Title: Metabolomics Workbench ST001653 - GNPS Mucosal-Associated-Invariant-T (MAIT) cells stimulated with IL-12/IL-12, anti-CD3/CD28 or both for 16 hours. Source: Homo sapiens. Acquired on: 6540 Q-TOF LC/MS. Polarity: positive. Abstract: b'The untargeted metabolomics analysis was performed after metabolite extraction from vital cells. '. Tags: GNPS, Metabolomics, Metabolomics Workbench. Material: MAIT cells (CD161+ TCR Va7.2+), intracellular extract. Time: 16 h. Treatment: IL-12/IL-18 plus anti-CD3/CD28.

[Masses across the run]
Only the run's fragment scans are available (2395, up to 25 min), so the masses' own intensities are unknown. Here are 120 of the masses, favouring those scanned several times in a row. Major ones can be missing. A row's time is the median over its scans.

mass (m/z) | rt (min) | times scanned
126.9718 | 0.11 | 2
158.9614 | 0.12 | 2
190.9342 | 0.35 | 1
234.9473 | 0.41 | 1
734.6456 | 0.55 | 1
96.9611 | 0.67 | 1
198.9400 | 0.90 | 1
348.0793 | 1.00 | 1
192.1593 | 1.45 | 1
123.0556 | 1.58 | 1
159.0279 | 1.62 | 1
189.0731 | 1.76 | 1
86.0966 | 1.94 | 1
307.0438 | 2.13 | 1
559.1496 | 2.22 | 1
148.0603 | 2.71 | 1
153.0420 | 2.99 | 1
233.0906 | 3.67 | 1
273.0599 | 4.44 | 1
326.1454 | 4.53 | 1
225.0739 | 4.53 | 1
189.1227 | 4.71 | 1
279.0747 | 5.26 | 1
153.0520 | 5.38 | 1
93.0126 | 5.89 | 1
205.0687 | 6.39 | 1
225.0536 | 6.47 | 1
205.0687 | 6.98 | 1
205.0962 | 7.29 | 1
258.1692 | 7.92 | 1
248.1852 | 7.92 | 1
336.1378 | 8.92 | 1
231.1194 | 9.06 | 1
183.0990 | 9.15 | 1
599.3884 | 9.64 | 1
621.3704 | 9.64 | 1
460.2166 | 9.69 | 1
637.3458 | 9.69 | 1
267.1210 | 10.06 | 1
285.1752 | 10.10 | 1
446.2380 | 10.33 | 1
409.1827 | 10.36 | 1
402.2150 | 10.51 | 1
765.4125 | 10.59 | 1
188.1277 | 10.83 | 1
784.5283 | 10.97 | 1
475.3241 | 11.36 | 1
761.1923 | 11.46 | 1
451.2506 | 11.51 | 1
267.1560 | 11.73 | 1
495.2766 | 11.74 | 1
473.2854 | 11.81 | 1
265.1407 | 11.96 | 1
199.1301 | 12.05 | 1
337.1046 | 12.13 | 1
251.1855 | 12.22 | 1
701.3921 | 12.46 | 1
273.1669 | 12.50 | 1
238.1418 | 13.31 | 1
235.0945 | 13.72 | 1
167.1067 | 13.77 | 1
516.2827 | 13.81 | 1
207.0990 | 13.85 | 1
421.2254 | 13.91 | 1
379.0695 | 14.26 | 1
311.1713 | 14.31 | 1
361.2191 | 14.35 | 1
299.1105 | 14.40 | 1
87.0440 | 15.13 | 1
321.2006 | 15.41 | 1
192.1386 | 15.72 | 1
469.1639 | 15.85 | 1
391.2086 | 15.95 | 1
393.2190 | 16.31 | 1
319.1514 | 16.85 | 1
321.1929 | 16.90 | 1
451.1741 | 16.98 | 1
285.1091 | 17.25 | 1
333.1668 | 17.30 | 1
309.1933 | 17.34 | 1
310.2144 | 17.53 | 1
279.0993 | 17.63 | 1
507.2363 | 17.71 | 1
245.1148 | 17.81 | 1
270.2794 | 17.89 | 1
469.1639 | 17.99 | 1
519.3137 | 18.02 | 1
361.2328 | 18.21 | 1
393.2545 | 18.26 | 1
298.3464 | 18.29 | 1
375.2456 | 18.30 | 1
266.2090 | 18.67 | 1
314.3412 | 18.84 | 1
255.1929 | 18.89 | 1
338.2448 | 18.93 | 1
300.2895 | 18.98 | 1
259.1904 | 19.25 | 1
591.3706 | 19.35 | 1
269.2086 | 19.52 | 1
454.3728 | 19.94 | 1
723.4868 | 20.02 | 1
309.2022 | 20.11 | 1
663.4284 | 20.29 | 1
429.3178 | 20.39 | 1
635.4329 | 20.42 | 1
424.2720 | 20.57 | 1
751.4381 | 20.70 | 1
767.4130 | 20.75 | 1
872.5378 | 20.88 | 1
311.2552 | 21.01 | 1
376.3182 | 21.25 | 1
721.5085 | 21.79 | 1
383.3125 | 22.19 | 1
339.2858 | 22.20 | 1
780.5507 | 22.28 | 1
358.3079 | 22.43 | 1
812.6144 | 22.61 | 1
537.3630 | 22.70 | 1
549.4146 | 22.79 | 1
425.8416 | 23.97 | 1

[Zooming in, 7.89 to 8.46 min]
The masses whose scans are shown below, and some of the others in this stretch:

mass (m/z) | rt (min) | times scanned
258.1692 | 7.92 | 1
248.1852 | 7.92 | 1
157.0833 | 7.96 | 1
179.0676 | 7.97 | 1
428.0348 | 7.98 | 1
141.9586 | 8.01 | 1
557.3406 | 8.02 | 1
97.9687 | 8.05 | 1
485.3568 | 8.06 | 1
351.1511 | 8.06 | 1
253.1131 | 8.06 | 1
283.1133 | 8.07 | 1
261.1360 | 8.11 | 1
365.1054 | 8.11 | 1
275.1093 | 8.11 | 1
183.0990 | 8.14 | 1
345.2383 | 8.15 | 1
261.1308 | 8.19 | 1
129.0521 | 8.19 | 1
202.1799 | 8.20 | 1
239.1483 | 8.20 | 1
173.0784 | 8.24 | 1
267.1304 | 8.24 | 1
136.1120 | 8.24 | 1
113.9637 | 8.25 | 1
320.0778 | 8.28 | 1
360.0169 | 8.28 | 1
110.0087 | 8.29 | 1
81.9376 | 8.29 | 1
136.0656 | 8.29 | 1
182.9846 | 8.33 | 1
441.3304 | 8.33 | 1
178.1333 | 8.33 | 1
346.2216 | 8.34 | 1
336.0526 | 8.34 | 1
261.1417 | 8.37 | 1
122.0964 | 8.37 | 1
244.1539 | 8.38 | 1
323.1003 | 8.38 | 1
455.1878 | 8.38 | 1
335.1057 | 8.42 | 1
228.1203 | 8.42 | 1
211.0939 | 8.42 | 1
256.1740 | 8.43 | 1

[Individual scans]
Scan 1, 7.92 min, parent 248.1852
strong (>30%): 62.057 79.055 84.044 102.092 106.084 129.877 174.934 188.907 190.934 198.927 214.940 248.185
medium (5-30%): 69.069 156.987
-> Tentative composition C12H26NO4+. A better scan would help confirm this. Some main peaks are unassigned, so the spectrum may be mixed.

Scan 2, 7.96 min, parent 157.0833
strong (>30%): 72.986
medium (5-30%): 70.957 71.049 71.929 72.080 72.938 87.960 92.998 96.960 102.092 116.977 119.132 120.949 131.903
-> Reads as inorganic or metal-containing ion. A better scan would help confirm this. (p = 0.78)

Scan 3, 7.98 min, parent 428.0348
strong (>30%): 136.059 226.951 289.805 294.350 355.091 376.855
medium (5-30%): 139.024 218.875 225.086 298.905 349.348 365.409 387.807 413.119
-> Tentative composition C10H16N5O10P2+. A better scan would help confirm this. Some main peaks are unassigned, so the spectrum may be mixed.

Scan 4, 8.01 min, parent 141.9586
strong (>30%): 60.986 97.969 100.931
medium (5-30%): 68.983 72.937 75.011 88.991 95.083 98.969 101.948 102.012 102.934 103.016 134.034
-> Reads as inorganic or metal-containing ion. (p = 0.80)

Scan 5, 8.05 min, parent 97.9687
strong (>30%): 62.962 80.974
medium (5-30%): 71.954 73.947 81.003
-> Reads as inorganic or metal-containing ion. A better scan would help confirm this. (p = 0.77)

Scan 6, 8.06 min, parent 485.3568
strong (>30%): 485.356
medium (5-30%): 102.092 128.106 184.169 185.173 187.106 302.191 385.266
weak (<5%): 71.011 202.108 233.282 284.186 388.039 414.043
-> Tentative composition C26H49N2O6+. (p = 0.63).
Ranked candidates for C26H48N2O6 [M+H]+: CC1(C)CC(OC(=O)CCC(=O)OC2CC(C)(C)N(CCO)C(C)(C)C2)CC(C)(C)N1CCO (0.14); CCON1C(C)(C)CC(OC(=O)CCC(=O)OC2CC(C)(C)N(OCC)C(C)(C)C2)CC1(C)C (0.08); CC(O)N1C(C)(C)CC(OC(=O)CCC(=O)OC2CC(C)(C)N(C(C)O)C(C)(C)C2)CC1(C)C (0.07); not listed (0.71)
Peak formulas, by exact mass: 485.356: C26H49N2O6+ (precursor); 284.186: C15H26NO4+; 202.108: C9H16NO4+; 184.169: C11H22NO+; 128.106: C7H14NO+; 102.092: C5H12NO+

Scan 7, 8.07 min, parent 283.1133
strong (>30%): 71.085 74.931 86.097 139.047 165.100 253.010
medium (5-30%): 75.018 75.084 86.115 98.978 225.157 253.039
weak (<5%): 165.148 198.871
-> Small ions: 86.097 C5H12N+, 71.085 C5H11+.

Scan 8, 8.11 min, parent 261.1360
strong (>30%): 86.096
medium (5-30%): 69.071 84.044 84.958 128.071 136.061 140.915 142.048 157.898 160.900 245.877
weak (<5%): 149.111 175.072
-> Small ions: 86.096 C5H12N+, 84.044 C4H6NO+, 69.071 C5H9+.

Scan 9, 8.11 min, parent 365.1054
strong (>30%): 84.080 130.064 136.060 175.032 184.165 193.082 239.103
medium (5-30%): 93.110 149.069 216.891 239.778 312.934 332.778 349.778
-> Small ions: 130.064 C9H8N+.

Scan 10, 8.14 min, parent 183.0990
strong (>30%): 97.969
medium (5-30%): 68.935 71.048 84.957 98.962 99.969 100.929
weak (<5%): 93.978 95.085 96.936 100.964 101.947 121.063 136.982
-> Reads as inorganic or metal-containing ion. (p = 0.80)

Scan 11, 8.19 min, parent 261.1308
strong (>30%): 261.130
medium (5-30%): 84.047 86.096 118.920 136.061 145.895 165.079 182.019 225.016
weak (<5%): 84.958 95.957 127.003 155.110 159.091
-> Small ions: 86.096 C5H12N+.

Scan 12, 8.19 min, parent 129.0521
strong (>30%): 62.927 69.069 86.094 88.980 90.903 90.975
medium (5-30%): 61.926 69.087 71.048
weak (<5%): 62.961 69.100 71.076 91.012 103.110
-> Reads as inorganic or metal-containing ion. A better scan would help confirm this. (p = 0.75)

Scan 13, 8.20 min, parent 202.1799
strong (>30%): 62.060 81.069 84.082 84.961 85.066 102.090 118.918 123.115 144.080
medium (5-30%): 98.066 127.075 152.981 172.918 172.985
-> [M+H]+ of C11H23NO2; best candidate, uncertain: 4-Hydroxy-1-(2-hydroxyethyl)-2,2,6,6-tetramethylpiperidine, CC1(C)CC(O)CC(C)(C)N1CCO. Some main peaks are unassigned, so the spectrum may be mixed.

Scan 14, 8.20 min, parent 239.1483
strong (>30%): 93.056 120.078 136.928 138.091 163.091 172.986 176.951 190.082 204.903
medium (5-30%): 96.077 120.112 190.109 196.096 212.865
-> Tentative composition C10H23O6+. A better scan would help confirm this. Some main peaks are unassigned, so the spectrum may be mixed.

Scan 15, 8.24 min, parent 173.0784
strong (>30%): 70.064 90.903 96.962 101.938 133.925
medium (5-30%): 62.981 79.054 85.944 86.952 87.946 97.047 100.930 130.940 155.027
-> Reads as inorganic or metal-containing ion. A better scan would help confirm this. (p = 0.78)

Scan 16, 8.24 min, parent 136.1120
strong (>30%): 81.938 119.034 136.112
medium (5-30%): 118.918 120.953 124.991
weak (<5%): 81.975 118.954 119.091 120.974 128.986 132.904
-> Tentative composition C9H14N+.

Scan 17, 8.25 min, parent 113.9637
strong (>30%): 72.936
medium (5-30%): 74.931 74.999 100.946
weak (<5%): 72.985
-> Reads as inorganic or metal-containing ion. (p = 0.65)

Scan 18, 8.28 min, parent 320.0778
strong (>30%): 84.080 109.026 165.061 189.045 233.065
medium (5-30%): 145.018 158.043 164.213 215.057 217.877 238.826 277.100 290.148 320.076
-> [M+Na]+ of C11H15N5O3S; a weak lead is 5'-methylthioadenosine, CSCC1OC(n2cnc3c(N)ncnc32)C(O)C1O or something close to it. Another ion of the same compound would help confirm this. (p = 0.62).
Peak formulas, by exact mass: 320.076: C11H15N5NaO3S+ (precursor); 233.065: C8H10N4NaO3+ (loss of C3H5NS); 165.061: C9H11NS+•; 158.043: C5H5N5Na+ (loss of C6H10O3S); 109.026: C4H6NaO2+

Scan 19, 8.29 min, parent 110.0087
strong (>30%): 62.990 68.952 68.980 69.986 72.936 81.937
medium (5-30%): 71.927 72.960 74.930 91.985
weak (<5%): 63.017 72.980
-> Reads as inorganic or metal-containing ion. (p = 0.65)

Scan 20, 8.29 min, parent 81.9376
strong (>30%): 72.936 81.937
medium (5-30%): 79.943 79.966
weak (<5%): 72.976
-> Reads as inorganic or metal-containing ion. (p = 0.65)

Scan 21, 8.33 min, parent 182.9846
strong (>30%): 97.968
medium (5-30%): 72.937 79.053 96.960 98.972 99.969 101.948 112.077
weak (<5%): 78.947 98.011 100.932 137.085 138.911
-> Reads as inorganic or metal-containing ion. (p = 0.80)

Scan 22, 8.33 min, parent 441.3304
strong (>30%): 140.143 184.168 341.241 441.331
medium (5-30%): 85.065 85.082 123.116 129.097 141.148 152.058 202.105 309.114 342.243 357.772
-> Small ions: 140.143 C9H18N+, 123.116 C9H15+. Formula candidates: C24H45N2O5+, score 0.13.

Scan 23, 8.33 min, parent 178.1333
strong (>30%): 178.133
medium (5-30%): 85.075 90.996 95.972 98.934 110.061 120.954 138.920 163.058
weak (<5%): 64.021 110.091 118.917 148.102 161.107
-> Precursor loses NH3 to 161.107. Small ions: 161.107 C10H13N2+, 85.075 C4H9N2+.

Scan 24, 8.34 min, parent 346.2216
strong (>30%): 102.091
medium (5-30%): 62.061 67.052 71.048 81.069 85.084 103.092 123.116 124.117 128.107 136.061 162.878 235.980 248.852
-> Tentative composition C17H32NO6+. (p = 0.60).
Peak formulas, by exact mass: 136.061: C4H10NO4+; 128.107: C7H14NO+; 123.116: C9H15+; 102.091: C5H12NO+

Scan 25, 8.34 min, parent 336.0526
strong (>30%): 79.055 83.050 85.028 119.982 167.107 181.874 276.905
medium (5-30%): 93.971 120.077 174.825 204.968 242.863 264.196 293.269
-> Appears at about the same time as scan 18, and the two masses fit one molecule, C11H15N5O3S, as [M+Na]+ there and [M+K]+ here. From this scan alone: Small ions: 85.028 C4H5O2+, 83.050 C5H7O+, 79.055 C6H7+.

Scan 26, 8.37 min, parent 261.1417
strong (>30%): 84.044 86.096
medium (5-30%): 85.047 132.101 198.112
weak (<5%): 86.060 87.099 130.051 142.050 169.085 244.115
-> Small ions: 86.096 C5H12N+.

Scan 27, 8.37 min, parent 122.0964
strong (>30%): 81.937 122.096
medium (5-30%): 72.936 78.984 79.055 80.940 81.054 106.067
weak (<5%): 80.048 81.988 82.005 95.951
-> Tentative composition C8H12N+.

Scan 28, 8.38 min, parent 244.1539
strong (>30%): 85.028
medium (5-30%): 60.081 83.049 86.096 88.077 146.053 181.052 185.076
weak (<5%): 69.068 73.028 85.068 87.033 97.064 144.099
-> The ion is C12H22NO4+. (p = 1.00).
Peak formulas, by exact mass: 97.064: C6H9O+ (loss of C6H13NO3); 86.096: C5H12N+ (loss of C7H10O4); 85.028: C4H5O2+ (loss of C8H17NO2); 83.049: C5H7O+ (loss of C7H15NO3); 60.081: C3H10N+ (loss of C9H12O4)

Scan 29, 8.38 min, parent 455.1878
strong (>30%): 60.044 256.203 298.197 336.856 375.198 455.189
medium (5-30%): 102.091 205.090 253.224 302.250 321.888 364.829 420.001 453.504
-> Small ions: 102.091 C5H12NO+, 60.044 C2H6NO+.

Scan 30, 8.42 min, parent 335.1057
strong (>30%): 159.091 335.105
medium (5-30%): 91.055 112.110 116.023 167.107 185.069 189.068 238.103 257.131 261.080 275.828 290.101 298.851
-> Tentative composition C16H19N2O4S+. (p = 0.56).
Ranked candidates for C16H18N2O4S [M+H]+: benzylpenillic acid, CC1(C)SC2C(C(=O)O)N=C(Cc3ccccc3)N2C1C(=O)O (0.20); Penicillin G, CC1(C)SC2C(NC(=O)Cc3ccccc3)C(=O)N2C1C(=O)O (0.18); CC(C)(S)C(N=CC1=NC(Cc2ccccc2)OC1=O)C(=O)O (0.06); not listed (0.56)
Peak formulas, by exact mass: 335.105: C16H19N2O4S+ (precursor); 185.069: C8H11NO4+•; 167.107: C10H15O2+ (loss of C6H4N2O2S); 159.091: C10H11N2+ (loss of C6H8O4S); 91.055: C7H7+

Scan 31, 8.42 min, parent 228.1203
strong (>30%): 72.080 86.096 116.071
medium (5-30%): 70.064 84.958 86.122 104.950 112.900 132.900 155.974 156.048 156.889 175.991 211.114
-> Small ions: 116.071 C5H10NO2+, 86.096 C5H12N+, 72.080 C4H10N+.

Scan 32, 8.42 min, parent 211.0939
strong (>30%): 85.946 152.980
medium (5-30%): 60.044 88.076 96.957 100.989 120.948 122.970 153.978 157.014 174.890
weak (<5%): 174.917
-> Small ions: 88.076 C4H10NO+, 60.044 C2H6NO+.

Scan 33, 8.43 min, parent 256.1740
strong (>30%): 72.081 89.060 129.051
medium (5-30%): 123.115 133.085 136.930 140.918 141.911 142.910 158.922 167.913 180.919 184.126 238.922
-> The ion is C10H26NO6+. A better scan would help confirm this. Some main peaks are unassigned, so the spectrum may be mixed.

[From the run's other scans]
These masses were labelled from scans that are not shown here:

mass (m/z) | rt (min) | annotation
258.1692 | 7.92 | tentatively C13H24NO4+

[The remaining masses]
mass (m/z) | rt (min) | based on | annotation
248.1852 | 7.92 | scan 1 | tentatively C12H26NO4+ (the spectrum may be mixed)
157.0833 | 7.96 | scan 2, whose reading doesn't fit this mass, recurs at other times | unassigned (perhaps background, or a peak's tail)
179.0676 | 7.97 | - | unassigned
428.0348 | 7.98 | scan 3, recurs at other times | tentatively C10H16N5O10P2+ (the spectrum may be mixed) (perhaps background, or a peak's tail)
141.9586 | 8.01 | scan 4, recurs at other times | probably an inorganic or metal-containing ion (perhaps background, or a peak's tail)
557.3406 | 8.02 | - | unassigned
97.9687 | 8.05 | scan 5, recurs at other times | probably an inorganic or metal-containing ion (perhaps background, or a peak's tail)
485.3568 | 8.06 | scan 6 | tentatively C26H49N2O6+
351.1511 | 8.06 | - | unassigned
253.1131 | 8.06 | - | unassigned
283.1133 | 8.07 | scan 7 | unassigned
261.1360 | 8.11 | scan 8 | unassigned
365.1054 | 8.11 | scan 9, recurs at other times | unassigned (perhaps background, or a peak's tail)
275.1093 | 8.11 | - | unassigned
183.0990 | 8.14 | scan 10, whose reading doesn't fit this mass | unassigned
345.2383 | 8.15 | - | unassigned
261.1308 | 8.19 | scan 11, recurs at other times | unassigned (perhaps background, or a peak's tail)
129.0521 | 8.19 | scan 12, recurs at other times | probably an inorganic or metal-containing ion (perhaps background, or a peak's tail)
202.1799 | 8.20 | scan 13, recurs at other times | tentatively 4-Hydroxy-1-(2-hydroxyethyl)-2,2,6,6-tetramethylpiperidine, C11H23NO2 [M+H]+ (the spectrum may be mixed), usually a lab contaminant (perhaps background, or a peak's tail)
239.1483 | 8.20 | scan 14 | tentatively C10H23O6+ (the spectrum may be mixed)
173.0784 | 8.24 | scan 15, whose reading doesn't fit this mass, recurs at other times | unassigned (perhaps background, or a peak's tail)
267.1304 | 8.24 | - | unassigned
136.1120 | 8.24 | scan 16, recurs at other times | tentatively C9H14N+ (perhaps background, or a peak's tail)
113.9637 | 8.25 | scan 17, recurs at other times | probably an inorganic or metal-containing ion (perhaps background, or a peak's tail)
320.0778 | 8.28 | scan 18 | tentatively 5'-methylthioadenosine or an isomer, C11H15N5O3S [M+Na]+
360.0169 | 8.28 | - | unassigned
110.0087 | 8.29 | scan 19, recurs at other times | probably an inorganic or metal-containing ion (perhaps background, or a peak's tail)
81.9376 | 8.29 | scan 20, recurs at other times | probably an inorganic or metal-containing ion (perhaps background, or a peak's tail)
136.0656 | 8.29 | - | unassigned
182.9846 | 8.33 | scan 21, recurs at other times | probably an inorganic or metal-containing ion (perhaps background, or a peak's tail)
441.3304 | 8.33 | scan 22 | unassigned
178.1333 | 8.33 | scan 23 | unassigned
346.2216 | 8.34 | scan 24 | tentatively C17H32NO6+
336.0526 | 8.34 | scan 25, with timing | probably [M+K]+ of the molecule that gives 320.0778 (tentatively 5'-methylthioadenosine or an isomer)
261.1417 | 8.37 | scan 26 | unassigned
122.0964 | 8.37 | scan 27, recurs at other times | tentatively C8H12N+ (perhaps background, or a peak's tail)
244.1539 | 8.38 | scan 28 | C12H22NO4+
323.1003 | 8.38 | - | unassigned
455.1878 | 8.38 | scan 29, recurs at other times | unassigned (perhaps background, or a peak's tail)
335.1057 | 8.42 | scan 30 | tentatively C16H19N2O4S+
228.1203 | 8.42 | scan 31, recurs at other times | unassigned (perhaps background, or a peak's tail)
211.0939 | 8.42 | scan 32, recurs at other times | unassigned (perhaps background, or a peak's tail)
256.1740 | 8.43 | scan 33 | probably C10H26NO6+ (the spectrum may be mixed), in a PEG-type series, so probably a contaminant

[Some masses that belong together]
- At 8.28 min, 2 masses probably come from one molecule, tentatively 5'-methylthioadenosine or an isomer (C11H15N5O3S): 320.0778 [M+Na]+ and 336.0526 [M+K]+.